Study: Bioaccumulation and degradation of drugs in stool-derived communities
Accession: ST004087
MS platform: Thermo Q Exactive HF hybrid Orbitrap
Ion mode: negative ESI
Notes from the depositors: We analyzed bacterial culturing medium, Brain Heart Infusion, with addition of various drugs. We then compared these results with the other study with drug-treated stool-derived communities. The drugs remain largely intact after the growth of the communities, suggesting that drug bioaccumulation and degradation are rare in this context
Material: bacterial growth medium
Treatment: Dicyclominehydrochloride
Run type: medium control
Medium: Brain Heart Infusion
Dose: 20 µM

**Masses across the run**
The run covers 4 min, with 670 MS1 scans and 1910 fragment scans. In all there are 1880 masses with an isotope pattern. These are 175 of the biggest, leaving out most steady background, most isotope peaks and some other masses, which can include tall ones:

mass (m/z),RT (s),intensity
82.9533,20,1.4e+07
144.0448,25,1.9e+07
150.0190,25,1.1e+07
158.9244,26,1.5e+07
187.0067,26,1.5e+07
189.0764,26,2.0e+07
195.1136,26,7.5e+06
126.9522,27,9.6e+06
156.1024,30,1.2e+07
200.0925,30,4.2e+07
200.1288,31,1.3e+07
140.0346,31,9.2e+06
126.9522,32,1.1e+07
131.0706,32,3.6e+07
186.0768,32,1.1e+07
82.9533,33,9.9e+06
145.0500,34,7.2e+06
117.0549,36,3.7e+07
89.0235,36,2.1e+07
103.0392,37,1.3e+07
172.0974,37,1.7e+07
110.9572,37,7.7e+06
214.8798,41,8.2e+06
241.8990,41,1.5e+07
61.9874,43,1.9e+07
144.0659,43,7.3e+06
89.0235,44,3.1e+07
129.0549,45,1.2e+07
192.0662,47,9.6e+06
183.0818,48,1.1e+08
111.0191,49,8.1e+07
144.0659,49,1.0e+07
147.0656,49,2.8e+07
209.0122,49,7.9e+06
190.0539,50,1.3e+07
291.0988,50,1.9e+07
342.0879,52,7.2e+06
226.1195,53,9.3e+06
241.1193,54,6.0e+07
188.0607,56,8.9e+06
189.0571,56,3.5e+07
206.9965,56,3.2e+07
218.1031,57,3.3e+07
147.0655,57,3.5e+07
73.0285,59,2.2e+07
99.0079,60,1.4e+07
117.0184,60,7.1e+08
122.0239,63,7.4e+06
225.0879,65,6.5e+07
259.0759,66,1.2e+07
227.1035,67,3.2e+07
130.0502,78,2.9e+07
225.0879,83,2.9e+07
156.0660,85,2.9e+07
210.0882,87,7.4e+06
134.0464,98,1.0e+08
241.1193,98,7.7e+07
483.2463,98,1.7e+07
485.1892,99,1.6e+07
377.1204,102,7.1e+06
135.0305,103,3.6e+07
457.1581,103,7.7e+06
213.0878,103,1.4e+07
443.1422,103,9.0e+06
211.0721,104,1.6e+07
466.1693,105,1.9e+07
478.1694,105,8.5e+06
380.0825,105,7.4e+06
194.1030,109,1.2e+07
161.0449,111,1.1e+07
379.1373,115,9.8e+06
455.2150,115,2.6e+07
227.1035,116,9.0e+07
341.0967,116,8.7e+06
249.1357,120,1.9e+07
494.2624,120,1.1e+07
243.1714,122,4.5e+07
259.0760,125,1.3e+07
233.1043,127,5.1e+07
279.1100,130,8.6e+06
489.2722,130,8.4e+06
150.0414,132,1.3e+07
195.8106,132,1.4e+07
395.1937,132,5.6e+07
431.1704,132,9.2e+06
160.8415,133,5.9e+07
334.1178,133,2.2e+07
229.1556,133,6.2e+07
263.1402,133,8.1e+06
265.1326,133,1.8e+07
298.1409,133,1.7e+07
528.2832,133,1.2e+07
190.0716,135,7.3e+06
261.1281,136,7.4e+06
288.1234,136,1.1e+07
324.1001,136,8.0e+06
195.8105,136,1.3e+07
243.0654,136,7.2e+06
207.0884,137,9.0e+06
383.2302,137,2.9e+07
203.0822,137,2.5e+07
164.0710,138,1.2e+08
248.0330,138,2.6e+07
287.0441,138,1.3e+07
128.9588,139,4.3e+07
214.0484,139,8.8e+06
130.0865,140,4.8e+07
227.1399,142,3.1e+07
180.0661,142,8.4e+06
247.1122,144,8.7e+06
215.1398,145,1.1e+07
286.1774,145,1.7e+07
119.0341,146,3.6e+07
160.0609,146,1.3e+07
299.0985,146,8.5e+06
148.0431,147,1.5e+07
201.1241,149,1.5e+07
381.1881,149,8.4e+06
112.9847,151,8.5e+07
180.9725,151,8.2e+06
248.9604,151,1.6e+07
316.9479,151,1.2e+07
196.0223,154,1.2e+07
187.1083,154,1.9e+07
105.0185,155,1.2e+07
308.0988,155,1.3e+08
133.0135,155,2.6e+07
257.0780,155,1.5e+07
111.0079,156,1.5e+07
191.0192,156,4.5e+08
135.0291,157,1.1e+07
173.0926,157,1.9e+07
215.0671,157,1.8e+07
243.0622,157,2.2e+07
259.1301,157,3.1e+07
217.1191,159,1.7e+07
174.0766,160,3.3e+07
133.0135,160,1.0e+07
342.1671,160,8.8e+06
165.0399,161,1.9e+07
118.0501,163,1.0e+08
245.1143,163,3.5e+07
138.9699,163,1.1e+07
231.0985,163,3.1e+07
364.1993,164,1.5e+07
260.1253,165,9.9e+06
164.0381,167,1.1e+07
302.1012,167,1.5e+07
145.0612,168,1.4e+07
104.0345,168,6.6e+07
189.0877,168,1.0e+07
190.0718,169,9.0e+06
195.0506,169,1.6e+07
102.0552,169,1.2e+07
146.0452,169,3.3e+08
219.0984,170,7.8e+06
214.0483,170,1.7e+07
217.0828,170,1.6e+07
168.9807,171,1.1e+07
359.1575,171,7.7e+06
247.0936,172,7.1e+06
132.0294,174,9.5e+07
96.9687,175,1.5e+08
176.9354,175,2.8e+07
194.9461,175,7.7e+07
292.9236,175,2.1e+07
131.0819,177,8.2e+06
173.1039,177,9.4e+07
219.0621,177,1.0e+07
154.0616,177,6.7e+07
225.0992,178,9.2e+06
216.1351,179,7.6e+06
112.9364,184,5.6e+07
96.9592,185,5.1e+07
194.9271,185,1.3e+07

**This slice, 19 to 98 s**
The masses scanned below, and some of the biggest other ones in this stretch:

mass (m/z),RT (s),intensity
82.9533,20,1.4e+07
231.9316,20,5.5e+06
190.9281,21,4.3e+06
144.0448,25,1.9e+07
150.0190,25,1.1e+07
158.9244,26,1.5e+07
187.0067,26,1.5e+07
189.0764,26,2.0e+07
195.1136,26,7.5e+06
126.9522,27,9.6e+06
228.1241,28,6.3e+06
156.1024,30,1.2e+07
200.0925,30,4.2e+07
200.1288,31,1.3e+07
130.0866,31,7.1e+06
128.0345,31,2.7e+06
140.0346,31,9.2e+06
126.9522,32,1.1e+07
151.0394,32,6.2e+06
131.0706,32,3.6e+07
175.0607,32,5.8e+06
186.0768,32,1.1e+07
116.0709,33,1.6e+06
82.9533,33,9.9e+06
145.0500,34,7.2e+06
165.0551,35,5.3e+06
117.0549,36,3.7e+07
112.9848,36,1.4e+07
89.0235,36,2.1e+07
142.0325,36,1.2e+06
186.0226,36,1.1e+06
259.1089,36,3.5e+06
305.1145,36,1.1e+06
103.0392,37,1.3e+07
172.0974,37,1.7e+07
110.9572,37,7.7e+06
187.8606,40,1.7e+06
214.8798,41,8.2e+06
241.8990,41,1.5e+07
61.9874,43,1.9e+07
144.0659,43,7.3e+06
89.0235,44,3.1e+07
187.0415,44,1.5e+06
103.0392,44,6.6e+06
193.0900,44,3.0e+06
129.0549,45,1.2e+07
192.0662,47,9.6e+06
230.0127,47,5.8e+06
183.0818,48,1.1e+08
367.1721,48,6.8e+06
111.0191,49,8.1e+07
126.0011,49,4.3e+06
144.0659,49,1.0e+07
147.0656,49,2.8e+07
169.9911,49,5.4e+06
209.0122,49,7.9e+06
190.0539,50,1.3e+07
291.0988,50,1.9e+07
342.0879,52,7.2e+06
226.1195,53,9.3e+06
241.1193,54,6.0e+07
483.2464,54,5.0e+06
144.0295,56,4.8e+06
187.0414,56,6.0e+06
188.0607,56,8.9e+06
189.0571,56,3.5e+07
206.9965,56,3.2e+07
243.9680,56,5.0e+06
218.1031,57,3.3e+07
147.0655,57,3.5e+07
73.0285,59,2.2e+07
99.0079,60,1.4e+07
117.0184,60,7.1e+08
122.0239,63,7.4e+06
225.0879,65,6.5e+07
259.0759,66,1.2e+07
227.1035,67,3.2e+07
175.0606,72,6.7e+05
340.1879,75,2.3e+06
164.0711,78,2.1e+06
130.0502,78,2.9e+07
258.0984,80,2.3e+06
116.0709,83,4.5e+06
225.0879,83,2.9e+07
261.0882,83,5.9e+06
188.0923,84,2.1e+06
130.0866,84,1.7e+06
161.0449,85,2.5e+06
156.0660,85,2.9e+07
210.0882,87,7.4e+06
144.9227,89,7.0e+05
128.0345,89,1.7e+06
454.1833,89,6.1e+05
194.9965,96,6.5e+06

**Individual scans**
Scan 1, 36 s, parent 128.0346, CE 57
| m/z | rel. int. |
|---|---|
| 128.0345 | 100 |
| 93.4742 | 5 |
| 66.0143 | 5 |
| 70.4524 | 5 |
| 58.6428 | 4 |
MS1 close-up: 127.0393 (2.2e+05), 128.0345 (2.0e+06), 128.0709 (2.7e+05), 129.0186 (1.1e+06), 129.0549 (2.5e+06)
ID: Tentative composition C5H6NO3-. This scan alone may not settle the call.

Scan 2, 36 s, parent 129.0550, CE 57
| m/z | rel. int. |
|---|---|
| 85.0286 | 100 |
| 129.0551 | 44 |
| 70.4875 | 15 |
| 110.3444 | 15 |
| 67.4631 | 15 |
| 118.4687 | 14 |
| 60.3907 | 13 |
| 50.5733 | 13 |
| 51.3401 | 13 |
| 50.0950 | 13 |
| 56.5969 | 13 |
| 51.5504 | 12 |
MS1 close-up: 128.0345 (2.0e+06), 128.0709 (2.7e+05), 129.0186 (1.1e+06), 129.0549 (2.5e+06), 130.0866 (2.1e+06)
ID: Composition C6H9O3-; not identified further. This scan alone may not settle the call.

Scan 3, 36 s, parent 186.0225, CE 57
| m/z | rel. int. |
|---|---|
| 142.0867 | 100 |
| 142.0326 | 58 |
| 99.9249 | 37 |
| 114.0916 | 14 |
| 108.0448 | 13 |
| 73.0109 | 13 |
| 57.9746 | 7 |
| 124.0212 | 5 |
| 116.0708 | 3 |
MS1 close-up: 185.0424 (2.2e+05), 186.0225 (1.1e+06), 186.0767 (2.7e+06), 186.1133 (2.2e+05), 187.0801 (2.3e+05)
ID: Tentative composition C7H8NO3S-. Much of the strong signal is not assigned to this ion. The spectrum may be mixed.

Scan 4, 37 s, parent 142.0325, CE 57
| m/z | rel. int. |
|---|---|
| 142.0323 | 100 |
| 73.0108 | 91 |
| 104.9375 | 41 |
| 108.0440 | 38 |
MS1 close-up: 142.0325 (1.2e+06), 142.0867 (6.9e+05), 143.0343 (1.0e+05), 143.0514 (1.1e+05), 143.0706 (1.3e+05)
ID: Tentative composition C6H8NOS-.
Peak formulas, by exact mass: 73.0108: C3H5S-; 108.0440: C6H6NO-; 142.0323: C6H8NOS- precursor

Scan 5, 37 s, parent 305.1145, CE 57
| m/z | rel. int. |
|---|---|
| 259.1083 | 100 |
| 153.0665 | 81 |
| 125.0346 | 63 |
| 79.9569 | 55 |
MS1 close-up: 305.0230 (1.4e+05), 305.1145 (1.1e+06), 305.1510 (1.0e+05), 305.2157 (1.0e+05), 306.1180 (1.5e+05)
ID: Tentative composition C15H17N2O5-.
Peak formulas, by exact mass: 125.0346: C5H5N2O2-; 153.0665: C7H9N2O2-; 259.1083: C14H15N2O3-

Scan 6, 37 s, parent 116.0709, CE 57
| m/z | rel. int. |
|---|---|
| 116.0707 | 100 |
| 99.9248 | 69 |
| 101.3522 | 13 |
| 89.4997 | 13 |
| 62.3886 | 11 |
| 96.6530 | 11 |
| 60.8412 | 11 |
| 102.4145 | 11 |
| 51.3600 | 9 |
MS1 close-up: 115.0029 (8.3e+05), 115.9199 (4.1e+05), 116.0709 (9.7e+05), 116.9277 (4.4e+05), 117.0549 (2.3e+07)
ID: Composition C5H10NO2-; not identified further. This scan alone may not settle the call.

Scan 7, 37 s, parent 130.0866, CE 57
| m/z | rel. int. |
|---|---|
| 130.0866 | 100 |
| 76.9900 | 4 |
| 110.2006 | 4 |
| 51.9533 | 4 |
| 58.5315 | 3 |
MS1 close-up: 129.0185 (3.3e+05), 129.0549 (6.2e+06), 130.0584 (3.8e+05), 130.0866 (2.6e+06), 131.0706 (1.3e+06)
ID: Composition C6H12NO2-; not identified further. Possibly formed in the source.

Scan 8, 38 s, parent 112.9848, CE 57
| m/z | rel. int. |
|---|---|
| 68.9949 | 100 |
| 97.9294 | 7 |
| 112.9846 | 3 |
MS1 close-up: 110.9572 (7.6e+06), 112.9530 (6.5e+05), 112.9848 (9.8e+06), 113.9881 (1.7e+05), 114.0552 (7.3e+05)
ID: Likely Trifluoroacetic acid, O=C(O)C(F)(F)F (C2HF3O2, [M-H]-). Likely class: Carboxylic acids and derivatives.
Possible structures for C2HF3O2 [M-H]- (probability): Trifluoroacetic acid, O=C(O)C(F)(F)F 0.82; not listed 0.18
Peak formulas, by exact mass: 68.9949: CF3-; 112.9846: C2F3O2- precursor

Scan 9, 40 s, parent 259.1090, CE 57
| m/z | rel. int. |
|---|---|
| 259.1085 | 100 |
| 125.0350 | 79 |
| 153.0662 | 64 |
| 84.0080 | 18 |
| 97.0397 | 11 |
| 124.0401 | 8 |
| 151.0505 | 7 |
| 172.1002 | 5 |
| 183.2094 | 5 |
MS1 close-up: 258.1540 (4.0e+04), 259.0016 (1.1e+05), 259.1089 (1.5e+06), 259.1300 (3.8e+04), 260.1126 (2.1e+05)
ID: Putatively cyclo(tyrosyl-prolyl) (C14H16N2O3, [M-H]-): O=C1C(Cc2ccc(O)cc2)N=C(O)C2CCCN12.
Peak formulas, by exact mass: 84.0080: C3H2NO2-; 97.0397: C4H5N2O-; 124.0401: C6H6NO2-; 125.0350: C5H5N2O2-; 153.0662: C7H9N2O2- (*C1N=C(O)C2CCCN2C1=O); 259.1085: C14H15N2O3- precursor

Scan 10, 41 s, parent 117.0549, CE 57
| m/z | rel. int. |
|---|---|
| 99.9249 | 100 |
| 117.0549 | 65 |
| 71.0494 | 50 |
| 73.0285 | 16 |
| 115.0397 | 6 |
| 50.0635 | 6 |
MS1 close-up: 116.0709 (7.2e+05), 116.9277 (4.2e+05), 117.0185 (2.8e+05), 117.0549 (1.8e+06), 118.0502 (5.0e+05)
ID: Composition C5H9O3-; not identified further.

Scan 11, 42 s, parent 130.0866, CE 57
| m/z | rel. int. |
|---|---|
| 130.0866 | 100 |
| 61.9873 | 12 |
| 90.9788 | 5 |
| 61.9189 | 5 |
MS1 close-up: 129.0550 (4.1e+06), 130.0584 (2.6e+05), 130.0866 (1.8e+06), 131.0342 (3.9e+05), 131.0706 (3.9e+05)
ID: Tentative composition C6H12NO2-.

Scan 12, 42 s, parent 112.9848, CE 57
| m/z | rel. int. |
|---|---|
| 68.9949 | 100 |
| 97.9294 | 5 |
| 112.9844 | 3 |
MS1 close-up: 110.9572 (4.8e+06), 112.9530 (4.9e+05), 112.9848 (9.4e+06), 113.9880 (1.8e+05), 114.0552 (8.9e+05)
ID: Likely Trifluoroacetic acid, O=C(O)C(F)(F)F (C2HF3O2, [M-H]-). Likely class: Carboxylic acids and derivatives.
Possible structures for C2HF3O2 [M-H]- (probability): Trifluoroacetic acid, O=C(O)C(F)(F)F 0.82; not listed 0.18
Peak formulas, by exact mass: 68.9949: CF3-; 112.9844: C2F3O2- precursor

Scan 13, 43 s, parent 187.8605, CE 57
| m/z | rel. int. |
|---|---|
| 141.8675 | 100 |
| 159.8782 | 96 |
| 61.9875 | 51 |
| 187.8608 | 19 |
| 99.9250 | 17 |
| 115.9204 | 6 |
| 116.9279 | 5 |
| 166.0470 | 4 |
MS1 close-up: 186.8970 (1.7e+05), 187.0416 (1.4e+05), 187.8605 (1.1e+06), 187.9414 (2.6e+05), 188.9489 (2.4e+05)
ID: Reads as inorganic or metal-containing ion.

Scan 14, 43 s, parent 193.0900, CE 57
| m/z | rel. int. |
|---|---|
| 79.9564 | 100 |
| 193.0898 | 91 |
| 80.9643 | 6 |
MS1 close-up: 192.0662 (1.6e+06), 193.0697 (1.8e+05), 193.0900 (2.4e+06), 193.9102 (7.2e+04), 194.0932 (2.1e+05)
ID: Ion C8H17O3S-, likely [M-H]- of C8H18O3S; structure open.
Possible structures for C8H18O3S [M-H]- (probability): octane-1-sulfonic acid, CCCCCCCCS(=O)(=O)O 0.48; not listed 0.52
Peak formulas, by exact mass: 80.9643: HO3S-; 193.0898: C8H17O3S- precursor

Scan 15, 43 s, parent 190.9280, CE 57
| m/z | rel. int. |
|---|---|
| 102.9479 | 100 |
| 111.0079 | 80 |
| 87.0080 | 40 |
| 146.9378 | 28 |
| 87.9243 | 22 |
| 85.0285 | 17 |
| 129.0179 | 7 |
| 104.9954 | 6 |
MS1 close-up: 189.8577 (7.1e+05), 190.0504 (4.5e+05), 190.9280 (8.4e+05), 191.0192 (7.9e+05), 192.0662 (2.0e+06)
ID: Reads as inorganic or metal-containing ion. The spectrum may be mixed.

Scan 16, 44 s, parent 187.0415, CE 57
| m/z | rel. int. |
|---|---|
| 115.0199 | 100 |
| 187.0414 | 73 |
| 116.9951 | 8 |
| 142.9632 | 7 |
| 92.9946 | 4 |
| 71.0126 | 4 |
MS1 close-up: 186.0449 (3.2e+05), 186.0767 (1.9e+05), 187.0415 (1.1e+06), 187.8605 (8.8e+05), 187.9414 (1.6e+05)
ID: Formula candidates: C8H11O3S- 0.15. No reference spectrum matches.

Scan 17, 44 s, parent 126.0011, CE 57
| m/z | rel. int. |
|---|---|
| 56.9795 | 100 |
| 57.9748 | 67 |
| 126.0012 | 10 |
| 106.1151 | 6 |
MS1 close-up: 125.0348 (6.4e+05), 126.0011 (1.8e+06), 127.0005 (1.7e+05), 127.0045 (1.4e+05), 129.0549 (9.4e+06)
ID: Ion C5H4NOS-, likely [M-H]- of C5H5NOS; structure open.
Possible structures for C5H5NOS [M-H]- (probability): 3-hydroxy-1H-pyridine-2-thione, Oc1ccc[nH]c1=S 0.07; 2-methylidene-5-sulfanylidenepyrrolidin-3-one, C=C1NC(=S)CC1=O 0.03; not listed 0.90
Peak formulas, by exact mass: 56.9795: C2HS-; 57.9748: CNS-; 126.0012: C5H4NOS- precursor

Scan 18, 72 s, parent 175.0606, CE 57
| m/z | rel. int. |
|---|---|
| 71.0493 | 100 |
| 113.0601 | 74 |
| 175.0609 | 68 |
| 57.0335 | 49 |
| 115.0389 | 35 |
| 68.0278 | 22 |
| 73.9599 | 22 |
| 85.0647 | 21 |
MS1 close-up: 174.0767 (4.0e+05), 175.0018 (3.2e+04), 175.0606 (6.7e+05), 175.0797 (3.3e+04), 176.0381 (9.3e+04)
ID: Composition C7H11O5-; not identified further.
Peak formulas, by exact mass: 57.0335: C3H5O-; 71.0493: C4H7O-; 85.0647: C5H9O-; 113.0601: C6H9O2-; 115.0389: C5H7O3-; 175.0609: C7H11O5- precursor

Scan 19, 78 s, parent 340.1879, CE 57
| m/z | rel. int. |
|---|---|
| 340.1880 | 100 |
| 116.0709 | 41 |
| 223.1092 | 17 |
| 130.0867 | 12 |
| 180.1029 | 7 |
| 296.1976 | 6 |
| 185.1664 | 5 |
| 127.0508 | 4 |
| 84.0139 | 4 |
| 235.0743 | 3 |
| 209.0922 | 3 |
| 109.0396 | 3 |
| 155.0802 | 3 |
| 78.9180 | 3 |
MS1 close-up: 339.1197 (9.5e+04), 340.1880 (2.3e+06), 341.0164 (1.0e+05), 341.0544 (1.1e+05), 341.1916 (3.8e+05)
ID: Composition C16H26N3O5-; not identified further.
Peak formulas, by exact mass: 109.0396: C5H5N2O-; 116.0709: C5H10NO2-; 127.0508: C5H7N2O2-; 130.0867: C6H12NO2-; 155.0802: C7H11N2O2-; 180.1029: C10H14NO2-; 185.1664: C10H21N2O-; 209.0922: C10H13N2O3-; 296.1976: C15H26N3O3-; 340.1880: C16H26N3O5- precursor

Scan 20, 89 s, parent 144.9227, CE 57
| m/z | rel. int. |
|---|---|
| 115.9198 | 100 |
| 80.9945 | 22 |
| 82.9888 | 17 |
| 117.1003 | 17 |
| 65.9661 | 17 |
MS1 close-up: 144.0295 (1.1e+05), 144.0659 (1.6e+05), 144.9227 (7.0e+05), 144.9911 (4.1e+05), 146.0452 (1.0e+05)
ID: Reads as inorganic or metal-containing ion. This scan alone may not settle the call.

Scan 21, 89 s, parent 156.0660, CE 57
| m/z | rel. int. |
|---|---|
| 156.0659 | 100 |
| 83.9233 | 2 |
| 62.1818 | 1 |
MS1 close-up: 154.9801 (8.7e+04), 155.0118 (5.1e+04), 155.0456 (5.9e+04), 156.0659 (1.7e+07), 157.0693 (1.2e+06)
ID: Tentative composition C7H10NO3-. This scan alone may not settle the call.

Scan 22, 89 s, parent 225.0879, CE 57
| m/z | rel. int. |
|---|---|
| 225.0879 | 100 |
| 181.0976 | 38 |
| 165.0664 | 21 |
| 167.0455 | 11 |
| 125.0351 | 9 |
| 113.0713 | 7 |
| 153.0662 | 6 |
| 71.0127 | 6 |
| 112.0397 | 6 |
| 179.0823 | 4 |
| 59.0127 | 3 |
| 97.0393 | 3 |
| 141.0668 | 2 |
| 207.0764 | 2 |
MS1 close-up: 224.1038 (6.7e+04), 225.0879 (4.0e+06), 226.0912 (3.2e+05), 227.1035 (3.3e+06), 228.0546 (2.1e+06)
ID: Composition C10H13N2O4-; not identified further.
Peak formulas, by exact mass: 59.0127: C2H3O2-; 71.0127: C3H3O2-; 97.0393: C4H5N2O-; 112.0397: C5H6NO2-; 113.0713: C5H9N2O-; 125.0351: C5H5N2O2-; 141.0668: C6H9N2O2-; 153.0662: C7H9N2O2-; 165.0664: C8H9N2O2-; 167.0455: C7H7N2O3-; 179.0823: C9H11N2O2-; 181.0976: C9H13N2O2-; 207.0764: C10H11N2O3-; 225.0879: C10H13N2O4- precursor

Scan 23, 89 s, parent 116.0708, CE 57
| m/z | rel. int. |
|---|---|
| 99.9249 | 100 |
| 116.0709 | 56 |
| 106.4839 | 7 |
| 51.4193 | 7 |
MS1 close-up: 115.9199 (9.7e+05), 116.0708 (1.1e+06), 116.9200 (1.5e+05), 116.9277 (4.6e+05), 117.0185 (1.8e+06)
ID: Composition C5H10NO2-; not identified further. This scan alone may not settle the call.

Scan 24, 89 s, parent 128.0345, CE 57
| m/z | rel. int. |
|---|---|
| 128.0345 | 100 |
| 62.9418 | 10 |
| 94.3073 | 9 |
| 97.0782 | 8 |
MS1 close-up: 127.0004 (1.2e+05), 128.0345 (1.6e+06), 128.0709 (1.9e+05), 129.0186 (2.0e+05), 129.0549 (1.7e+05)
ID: Tentative composition C5H6NO3-. This scan alone may not settle the call.

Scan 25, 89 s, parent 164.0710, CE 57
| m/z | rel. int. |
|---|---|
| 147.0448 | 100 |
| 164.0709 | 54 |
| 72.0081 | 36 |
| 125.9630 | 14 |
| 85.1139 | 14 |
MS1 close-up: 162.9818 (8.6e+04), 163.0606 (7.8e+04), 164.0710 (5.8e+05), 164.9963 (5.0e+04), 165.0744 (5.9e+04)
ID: Ion C9H10NO2-, likely [M-H]- of C9H11NO2; structure open.
Possible structures for C9H11NO2 [M-H]- (probability): Phenylalanine, NC(Cc1ccccc1)C(=O)O 0.41; not listed 0.59
Peak formulas, by exact mass: 72.0081: C2H2NO2-; 147.0448: C9H7O2-; 164.0709: C9H10NO2- precursor

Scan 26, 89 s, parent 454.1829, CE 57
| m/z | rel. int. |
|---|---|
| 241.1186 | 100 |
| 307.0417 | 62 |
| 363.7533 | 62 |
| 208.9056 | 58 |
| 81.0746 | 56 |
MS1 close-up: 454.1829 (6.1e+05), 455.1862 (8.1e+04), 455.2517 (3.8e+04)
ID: Tentative composition C18H27F3N3O7-. This ion alone may not settle the call. Much of the strong signal is not assigned to this ion.

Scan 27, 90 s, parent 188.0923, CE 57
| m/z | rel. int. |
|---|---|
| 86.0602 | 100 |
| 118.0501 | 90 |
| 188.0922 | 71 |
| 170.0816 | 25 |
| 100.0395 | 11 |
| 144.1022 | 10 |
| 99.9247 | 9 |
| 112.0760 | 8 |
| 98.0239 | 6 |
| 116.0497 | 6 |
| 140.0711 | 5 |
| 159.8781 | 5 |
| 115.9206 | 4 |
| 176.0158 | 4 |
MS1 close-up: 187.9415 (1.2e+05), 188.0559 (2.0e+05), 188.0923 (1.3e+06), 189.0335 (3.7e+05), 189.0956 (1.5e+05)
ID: Composition C8H14NO4-; not identified further.
Peak formulas, by exact mass: 86.0602: C4H8NO-; 98.0239: C4H4NO2-; 100.0395: C4H6NO2-; 112.0760: C6H10NO-; 116.0497: C8H6N-; 118.0501: C4H8NO3-; 140.0711: C7H10NO2-; 144.1022: C7H14NO2-; 170.0816: C8H12NO3-; 188.0922: C8H14NO4- precursor

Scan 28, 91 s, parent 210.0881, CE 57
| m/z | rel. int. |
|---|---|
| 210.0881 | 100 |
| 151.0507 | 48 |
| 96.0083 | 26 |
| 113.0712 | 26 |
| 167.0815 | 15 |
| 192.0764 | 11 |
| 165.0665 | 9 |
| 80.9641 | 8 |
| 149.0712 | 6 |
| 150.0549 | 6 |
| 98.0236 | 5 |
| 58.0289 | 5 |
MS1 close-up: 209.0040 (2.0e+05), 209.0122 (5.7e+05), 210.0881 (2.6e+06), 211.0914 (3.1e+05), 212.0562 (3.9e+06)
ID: Composition C9H12N3O3-; not identified further.
Peak formulas, by exact mass: 58.0289: C2H4NO-; 96.0083: C4H2NO2-; 98.0236: C4H4NO2-; 113.0712: C5H9N2O-; 149.0712: C8H9N2O-; 150.0549: C8H8NO2-; 151.0507: C7H7N2O2-; 165.0665: C8H9N2O2-; 167.0815: C8H11N2O2-; 192.0764: C9H10N3O2-; 210.0881: C9H12N3O3- precursor

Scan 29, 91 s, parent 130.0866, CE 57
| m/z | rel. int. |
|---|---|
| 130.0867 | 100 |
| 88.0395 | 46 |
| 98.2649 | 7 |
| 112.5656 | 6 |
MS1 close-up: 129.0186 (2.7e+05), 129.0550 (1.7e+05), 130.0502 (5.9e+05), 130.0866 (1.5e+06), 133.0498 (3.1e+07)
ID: Ion C6H12NO2-, likely [M-H]- of C6H13NO2; structure open. This scan alone may not settle the call.
Possible structures for C6H13NO2 [M-H]- (probability): Isoleucine, CCC(C)C(N)C(=O)O 0.27; not listed 0.73
Peak formulas, by exact mass: 88.0395: C3H6NO2-; 130.0867: C6H12NO2- precursor

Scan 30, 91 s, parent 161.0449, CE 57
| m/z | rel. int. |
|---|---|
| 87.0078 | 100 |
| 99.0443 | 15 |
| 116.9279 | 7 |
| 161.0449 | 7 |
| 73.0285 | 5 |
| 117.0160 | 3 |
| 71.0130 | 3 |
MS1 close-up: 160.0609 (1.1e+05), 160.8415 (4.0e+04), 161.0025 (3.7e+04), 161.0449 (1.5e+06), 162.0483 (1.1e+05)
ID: Composition C6H9O5-; not identified further.
Peak formulas, by exact mass: 73.0285: C3H5O2-; 87.0078: C3H3O3-; 99.0443: C5H7O2-; 161.0449: C6H9O5- precursor

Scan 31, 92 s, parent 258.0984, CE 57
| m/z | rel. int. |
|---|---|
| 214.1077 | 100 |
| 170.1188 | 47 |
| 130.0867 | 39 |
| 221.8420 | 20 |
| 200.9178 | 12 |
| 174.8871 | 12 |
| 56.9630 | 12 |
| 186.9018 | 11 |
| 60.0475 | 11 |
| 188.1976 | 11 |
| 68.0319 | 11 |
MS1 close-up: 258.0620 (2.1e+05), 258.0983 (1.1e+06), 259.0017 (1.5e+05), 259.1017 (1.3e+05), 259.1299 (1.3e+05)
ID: Ion C11H16NO6-, likely [M-H]- of C11H17NO6; structure open. Likely class: Carboxylic acids and derivatives.
Peak formulas, by exact mass: 130.0867: C6H12NO2-; 170.1188: C9H16NO2-; 214.1077: C10H16NO4-

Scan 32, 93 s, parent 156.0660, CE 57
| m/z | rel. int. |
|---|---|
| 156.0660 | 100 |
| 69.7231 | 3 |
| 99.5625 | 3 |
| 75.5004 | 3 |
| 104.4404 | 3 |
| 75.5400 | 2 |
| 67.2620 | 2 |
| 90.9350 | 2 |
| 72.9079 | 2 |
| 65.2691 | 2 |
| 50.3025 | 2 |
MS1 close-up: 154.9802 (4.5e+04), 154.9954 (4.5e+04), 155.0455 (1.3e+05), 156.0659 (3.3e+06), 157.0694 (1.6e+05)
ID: Tentative composition C7H10NO3-. This scan alone may not settle the call.

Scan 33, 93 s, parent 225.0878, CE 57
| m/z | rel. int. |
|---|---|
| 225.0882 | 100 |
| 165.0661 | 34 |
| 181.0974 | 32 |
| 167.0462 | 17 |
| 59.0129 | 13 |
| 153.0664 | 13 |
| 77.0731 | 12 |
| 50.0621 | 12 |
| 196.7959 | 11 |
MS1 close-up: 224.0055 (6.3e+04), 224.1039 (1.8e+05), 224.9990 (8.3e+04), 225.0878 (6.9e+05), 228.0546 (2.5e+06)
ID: Composition C10H13N2O4-; not identified further.
Peak formulas, by exact mass: 59.0129: C2H3O2-; 77.0731: C2H9N2O-; 153.0664: C7H9N2O2-; 165.0661: C8H9N2O2-; 167.0462: C7H7N2O3-; 181.0974: C9H13N2O2-; 225.0882: C10H13N2O4- precursor

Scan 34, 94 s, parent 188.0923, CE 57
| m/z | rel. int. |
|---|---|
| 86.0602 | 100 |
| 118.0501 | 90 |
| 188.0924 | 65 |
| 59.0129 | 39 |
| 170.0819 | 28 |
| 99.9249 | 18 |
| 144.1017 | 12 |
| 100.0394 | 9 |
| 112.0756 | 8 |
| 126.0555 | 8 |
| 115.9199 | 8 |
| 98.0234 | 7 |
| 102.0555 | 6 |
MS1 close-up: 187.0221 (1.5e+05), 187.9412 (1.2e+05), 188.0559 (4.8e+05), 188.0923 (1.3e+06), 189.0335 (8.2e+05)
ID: Composition C8H14NO4-; not identified further.
Peak formulas, by exact mass: 59.0129: C2H3O2-; 86.0602: C4H8NO-; 98.0234: C4H4NO2-; 100.0394: C4H6NO2-; 102.0555: C4H8NO2-; 112.0756: C6H10NO-; 118.0501: C4H8NO3-; 126.0555: C6H8NO2-; 144.1017: C7H14NO2-; 170.0819: C8H12NO3-; 188.0924: C8H14NO4- precursor

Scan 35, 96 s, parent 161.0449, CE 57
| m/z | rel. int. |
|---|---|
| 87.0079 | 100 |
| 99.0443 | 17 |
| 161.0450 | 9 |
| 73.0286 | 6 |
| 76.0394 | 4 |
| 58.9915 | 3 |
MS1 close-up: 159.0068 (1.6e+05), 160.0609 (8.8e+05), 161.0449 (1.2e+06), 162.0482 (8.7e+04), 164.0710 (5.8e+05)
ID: Composition C6H9O5-; not identified further.
Peak formulas, by exact mass: 73.0286: C3H5O2-; 87.0079: C3H3O3-; 99.0443: C5H7O2-; 161.0450: C6H9O5- precursor

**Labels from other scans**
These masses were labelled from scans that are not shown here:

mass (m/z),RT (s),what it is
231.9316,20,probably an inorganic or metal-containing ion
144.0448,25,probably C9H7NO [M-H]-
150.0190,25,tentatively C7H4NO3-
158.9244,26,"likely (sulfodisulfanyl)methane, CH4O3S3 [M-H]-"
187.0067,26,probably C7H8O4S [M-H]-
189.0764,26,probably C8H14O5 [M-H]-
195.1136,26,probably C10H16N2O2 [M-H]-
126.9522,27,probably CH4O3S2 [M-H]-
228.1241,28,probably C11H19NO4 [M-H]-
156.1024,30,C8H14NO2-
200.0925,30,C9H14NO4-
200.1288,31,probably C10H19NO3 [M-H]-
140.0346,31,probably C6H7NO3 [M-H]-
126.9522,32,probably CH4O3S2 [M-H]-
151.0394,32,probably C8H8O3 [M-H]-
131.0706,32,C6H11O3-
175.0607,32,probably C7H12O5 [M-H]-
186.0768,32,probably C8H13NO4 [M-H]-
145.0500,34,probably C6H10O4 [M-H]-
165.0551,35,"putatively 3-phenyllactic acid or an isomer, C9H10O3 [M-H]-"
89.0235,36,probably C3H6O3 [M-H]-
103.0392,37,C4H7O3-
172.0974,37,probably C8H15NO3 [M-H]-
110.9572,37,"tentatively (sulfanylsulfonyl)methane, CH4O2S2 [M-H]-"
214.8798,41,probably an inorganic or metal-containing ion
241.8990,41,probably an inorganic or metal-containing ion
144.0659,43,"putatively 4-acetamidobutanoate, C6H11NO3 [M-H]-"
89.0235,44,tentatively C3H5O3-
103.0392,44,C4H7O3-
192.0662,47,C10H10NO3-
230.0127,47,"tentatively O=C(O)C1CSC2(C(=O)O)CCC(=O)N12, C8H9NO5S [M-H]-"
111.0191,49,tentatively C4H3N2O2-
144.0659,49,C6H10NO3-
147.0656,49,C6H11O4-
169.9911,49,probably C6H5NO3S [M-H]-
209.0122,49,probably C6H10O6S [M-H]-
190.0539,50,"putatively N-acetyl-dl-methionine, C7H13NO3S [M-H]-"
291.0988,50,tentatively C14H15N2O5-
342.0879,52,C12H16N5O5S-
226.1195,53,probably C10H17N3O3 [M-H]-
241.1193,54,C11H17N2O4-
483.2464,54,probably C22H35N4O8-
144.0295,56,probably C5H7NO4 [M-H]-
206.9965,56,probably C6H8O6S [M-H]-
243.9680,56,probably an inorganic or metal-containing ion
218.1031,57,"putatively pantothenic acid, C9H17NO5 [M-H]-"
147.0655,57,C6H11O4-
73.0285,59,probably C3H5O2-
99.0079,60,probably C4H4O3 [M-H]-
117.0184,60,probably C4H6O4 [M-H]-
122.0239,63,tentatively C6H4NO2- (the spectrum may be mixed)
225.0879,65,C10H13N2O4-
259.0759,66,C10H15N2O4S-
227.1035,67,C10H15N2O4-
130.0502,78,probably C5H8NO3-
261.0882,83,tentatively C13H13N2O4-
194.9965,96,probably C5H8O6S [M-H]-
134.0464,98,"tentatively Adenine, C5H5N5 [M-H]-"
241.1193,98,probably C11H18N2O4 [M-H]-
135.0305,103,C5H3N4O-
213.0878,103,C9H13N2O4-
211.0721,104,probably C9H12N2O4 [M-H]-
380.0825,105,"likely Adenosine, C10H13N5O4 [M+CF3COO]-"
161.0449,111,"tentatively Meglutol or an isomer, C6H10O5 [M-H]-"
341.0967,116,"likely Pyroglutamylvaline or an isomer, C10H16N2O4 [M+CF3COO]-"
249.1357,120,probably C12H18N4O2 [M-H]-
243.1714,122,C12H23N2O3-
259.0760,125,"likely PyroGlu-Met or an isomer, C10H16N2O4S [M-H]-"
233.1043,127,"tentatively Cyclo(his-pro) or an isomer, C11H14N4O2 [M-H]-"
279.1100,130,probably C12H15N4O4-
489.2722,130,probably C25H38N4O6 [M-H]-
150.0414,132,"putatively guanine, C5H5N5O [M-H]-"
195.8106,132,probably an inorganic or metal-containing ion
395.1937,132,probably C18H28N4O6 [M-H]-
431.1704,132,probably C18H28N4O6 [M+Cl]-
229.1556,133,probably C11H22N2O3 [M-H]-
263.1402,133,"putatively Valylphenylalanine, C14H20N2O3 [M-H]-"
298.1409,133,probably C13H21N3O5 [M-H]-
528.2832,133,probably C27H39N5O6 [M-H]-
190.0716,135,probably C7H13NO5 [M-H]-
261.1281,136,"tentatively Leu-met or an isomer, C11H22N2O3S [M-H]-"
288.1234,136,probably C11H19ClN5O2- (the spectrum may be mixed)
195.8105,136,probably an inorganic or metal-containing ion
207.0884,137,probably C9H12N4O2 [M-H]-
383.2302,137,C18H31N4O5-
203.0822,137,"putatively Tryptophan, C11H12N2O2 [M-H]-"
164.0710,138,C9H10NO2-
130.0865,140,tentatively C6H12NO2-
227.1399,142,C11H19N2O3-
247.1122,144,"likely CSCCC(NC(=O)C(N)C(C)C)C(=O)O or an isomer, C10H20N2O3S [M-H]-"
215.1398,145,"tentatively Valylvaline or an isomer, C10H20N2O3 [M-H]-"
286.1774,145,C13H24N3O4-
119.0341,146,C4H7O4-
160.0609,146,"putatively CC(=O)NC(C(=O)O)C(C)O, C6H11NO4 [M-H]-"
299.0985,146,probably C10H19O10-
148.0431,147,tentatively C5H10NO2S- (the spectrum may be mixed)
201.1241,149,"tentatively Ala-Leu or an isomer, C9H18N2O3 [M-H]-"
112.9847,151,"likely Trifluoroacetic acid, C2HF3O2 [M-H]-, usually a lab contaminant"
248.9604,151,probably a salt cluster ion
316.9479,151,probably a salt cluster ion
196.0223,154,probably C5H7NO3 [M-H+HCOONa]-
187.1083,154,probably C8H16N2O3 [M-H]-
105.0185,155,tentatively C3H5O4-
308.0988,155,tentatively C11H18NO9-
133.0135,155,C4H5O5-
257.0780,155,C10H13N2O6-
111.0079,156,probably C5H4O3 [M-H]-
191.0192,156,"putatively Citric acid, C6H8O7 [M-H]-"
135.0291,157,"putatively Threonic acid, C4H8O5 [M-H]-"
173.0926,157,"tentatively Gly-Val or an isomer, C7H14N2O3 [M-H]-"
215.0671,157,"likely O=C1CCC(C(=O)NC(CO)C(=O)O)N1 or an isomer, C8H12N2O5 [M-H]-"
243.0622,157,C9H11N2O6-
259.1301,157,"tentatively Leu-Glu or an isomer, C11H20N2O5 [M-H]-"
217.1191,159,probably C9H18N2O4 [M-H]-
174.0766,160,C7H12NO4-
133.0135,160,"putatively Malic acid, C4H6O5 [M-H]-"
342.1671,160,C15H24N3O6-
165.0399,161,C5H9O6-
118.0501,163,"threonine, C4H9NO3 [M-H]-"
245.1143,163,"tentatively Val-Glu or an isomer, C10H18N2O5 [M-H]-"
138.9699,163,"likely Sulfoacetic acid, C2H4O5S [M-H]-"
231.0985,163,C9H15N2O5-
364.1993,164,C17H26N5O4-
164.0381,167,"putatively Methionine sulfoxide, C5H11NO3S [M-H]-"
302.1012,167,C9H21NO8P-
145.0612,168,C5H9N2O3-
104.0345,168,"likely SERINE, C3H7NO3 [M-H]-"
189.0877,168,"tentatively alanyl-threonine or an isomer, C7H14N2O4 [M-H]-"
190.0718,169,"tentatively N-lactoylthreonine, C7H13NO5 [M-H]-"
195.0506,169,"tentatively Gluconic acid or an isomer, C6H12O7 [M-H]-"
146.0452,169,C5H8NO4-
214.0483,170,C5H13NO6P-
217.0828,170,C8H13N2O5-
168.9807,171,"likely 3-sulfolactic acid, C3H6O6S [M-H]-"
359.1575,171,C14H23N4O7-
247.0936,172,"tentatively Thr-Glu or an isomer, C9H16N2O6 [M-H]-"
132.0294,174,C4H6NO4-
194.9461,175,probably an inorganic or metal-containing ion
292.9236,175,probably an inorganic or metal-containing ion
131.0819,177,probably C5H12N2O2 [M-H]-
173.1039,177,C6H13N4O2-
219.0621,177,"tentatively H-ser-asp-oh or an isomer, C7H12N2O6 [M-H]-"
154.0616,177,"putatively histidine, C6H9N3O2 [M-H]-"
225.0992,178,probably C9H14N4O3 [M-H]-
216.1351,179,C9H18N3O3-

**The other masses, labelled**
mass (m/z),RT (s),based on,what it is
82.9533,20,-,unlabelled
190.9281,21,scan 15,probably an inorganic or metal-containing ion
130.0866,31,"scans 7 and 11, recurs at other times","probably C6H12NO2- (perhaps background, or a peak's tail)"
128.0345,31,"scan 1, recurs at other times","tentatively C5H6NO3- (perhaps background, or a peak's tail)"
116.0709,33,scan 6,probably C5H10NO2-
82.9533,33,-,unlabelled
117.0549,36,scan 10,probably C5H9O3-
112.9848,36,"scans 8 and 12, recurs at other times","likely Trifluoroacetic acid, C2HF3O2 [M-H]-, usually a lab contaminant (perhaps background, or a peak's tail)"
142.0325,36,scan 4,tentatively C6H8NOS-
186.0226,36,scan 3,tentatively C7H8NO3S- (the spectrum may be mixed)
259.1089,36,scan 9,"putatively cyclo(tyrosyl-prolyl), C14H16N2O3 [M-H]-"
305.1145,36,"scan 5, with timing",probably [M+HCOO]- of the molecule that gives 259.1089 (putatively cyclo(tyrosyl-prolyl))
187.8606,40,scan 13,probably an inorganic or metal-containing ion
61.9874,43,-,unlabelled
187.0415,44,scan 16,unlabelled
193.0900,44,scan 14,probably C8H18O3S [M-H]-
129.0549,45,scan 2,probably C6H9O3-
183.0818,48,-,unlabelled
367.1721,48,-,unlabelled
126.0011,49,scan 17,probably C5H5NOS [M-H]-
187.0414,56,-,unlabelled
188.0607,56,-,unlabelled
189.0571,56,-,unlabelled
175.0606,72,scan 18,C7H11O5-
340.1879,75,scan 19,C16H26N3O5-
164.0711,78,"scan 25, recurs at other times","probably C9H11NO2 [M-H]- (perhaps background, or a peak's tail)"
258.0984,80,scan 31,probably C11H17NO6 [M-H]-
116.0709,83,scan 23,probably C5H10NO2-
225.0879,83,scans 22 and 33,C10H13N2O4-
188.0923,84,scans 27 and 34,C8H14NO4-
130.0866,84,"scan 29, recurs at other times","probably C6H13NO2 [M-H]- (perhaps background, or a peak's tail)"
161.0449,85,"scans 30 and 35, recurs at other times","C6H9O5- (perhaps background, or a peak's tail)"
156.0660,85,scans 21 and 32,tentatively C7H10NO3-
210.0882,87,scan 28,C9H12N3O3-
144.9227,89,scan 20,probably an inorganic or metal-containing ion
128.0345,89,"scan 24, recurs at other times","tentatively C5H6NO3- (perhaps background, or a peak's tail)"
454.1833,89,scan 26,tentatively C18H27F3N3O7- (the spectrum may be mixed)
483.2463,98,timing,probably [2M-H]- of the molecule that gives 241.1193 (C11H18N2O4)
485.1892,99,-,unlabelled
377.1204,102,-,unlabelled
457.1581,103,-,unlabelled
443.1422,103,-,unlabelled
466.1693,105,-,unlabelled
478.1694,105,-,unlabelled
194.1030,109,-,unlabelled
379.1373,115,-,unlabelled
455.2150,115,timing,probably [2M-H]- of the molecule that gives 341.0967 (likely Pyroglutamylvaline or an isomer)
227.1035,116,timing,probably [M-H]- of the molecule that gives 341.0967 (likely Pyroglutamylvaline or an isomer)
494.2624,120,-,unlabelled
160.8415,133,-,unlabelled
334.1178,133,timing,probably [M+Cl]- of the molecule that gives 298.1409 (C13H21N3O5)
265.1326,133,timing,probably [M+Cl]- of the molecule that gives 229.1556 (C11H22N2O3)
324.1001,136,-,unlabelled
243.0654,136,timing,probably [M+Cl]- of the molecule that gives 207.0884 (C9H12N4O2)
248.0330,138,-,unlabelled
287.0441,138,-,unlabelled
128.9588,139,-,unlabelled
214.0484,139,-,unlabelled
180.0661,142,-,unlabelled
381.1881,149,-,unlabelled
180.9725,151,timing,"probably [M-H+HCOONa]- of the molecule that gives 112.9847 (likely Trifluoroacetic acid), usually a lab contaminant"
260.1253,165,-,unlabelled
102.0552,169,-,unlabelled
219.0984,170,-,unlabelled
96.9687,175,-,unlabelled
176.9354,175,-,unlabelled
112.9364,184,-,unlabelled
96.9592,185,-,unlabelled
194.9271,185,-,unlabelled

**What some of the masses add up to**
- At 36 s, 2 masses probably come from one molecule, putatively cyclo(tyrosyl-prolyl) (C14H16N2O3): 259.1089 [M-H]- and 305.1145 [M+HCOO]-.
- At 98 s, 2 masses probably come from one molecule, C11H18N2O4: 241.1193 [M-H]- and 483.2463 [2M-H]-.
- At 116 s, 3 masses probably come from one molecule, likely Pyroglutamylvaline or an isomer (C10H16N2O4): 341.0967 [M+CF3COO]-, 227.1035 [M-H]- and 455.2150 [2M-H]-.
- At 133 s, 2 masses probably come from one molecule, C11H22N2O3: 229.1556 [M-H]- and 265.1326 [M+Cl]-.
- At 133 s, 2 masses probably come from one molecule, C13H21N3O5: 298.1409 [M-H]- and 334.1178 [M+Cl]-.
- At 137 s, 2 masses probably come from one molecule, C9H12N4O2: 207.0884 [M-H]- and 243.0654 [M+Cl]-.
- At 151 s, 2 masses probably come from one molecule, likely Trifluoroacetic acid (C2HF3O2), usually a lab contaminant: 112.9847 [M-H]- and 180.9725 [M-H+HCOONa]-.